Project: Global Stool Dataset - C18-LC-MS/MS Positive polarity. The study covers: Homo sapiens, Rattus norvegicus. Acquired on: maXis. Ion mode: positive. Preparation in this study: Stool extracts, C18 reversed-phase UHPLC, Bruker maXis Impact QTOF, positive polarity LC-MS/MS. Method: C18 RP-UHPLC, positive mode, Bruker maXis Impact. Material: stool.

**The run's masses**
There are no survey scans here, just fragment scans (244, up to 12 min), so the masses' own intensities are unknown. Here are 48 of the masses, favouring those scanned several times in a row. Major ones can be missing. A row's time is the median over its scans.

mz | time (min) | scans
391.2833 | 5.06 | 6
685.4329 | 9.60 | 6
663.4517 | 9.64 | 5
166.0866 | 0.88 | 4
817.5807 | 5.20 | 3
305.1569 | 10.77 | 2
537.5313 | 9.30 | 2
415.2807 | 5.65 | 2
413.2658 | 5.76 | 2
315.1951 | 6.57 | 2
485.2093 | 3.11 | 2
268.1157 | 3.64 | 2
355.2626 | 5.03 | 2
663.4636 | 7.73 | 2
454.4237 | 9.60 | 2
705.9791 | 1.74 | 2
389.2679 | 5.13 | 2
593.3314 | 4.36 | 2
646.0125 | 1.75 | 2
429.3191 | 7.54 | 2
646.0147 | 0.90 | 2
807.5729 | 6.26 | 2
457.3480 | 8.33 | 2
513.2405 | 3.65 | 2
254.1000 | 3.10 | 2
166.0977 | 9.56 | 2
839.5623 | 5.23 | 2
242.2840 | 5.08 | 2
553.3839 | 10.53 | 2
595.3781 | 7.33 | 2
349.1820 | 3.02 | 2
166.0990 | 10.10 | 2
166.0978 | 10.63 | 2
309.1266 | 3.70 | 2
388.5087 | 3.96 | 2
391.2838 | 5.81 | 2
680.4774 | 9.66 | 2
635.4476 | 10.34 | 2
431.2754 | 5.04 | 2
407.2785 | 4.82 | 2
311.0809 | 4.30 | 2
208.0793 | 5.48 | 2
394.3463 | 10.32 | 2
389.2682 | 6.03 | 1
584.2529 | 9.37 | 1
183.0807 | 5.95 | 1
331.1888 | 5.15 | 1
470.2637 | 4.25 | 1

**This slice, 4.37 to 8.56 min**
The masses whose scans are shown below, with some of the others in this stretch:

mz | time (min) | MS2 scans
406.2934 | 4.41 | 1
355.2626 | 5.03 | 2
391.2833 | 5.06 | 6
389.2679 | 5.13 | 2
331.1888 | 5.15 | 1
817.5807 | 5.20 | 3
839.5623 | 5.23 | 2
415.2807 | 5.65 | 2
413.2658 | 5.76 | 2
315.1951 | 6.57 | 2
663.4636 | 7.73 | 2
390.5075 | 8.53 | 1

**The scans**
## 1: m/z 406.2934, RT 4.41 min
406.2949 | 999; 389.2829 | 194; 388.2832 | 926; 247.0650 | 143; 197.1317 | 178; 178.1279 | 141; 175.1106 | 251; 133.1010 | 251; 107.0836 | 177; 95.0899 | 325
Best ion formula, uncertain: C24H40NO4+.

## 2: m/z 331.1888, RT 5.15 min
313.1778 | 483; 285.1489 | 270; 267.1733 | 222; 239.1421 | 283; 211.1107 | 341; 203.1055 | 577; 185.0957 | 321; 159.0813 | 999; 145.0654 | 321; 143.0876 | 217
[M+H]+ of C20H26O4; probably 15-Hydroxy-7-oxodehydroabietic acid, CC(C)(O)c1ccc2c(c1)C(=O)CC1C(C)(C(=O)O)CCCC21C or a near isomer. (p = 0.73). Class: Prenol lipids.
Fragment ions: m/z 145.0654 C10H9O+ loss of C10H18O3; m/z 159.0813 C11H11O+ loss of C9H16O3; m/z 185.0957 C13H13O+ loss of C7H14O3; m/z 203.1055 C13H15O2+ loss of C7H12O2; m/z 211.1107 C15H15O+ loss of C5H12O3; m/z 239.1421 C17H19O+ loss of C3H8O3; m/z 267.1733 C19H23O+ loss of CH2O2 + H2O; m/z 285.1489 C18H21O3+ loss of C2H6O; m/z 313.1778 C20H25O3+ loss of H2O
Ranked candidates for C20H26O4 [M+H]+: 15-Hydroxy-7-oxodehydroabietic acid, CC(C)(O)c1ccc2c(c1)C(=O)CC1C(C)(C(=O)O)CCCC21C (0.45); CC(CO)c1ccc2c(c1)C(=O)CC1C(C)(C(=O)O)CCCC21C (in silico) (0.03); none of these (0.52)

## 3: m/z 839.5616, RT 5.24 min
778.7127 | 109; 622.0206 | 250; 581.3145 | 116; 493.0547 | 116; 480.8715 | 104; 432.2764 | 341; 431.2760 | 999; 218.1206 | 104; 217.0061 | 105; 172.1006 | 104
Best ion formula, uncertain: C48H80NaO10+. (p = 0.79)

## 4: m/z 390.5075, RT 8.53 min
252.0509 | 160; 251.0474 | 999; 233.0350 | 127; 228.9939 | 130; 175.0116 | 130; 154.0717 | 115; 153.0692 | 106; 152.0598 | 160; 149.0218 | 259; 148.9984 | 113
Unknown.

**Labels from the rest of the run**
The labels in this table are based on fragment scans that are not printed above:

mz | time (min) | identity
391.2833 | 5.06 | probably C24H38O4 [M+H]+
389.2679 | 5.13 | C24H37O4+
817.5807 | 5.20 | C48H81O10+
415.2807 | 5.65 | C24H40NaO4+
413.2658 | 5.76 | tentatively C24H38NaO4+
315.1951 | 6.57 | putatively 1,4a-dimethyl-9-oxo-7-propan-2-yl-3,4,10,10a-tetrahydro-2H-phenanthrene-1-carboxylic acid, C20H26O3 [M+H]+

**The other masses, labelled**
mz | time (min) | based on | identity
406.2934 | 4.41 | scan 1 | tentatively C24H40NO4+
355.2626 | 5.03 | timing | probably [M+H-2H2O]+ of the molecule that gives 391.2833 (C24H38O4)
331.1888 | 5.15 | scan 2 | likely 15-Hydroxy-7-oxodehydroabietic acid or an isomer, C20H26O4 [M+H]+
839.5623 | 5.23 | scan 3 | tentatively C48H80NaO10+
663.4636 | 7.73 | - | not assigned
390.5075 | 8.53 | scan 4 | not assigned

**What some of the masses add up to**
- At 5.06 min, 2 masses probably come from one molecule, C24H38O4: 391.2833 [M+H]+ and 355.2626 [M+H-2H2O]+.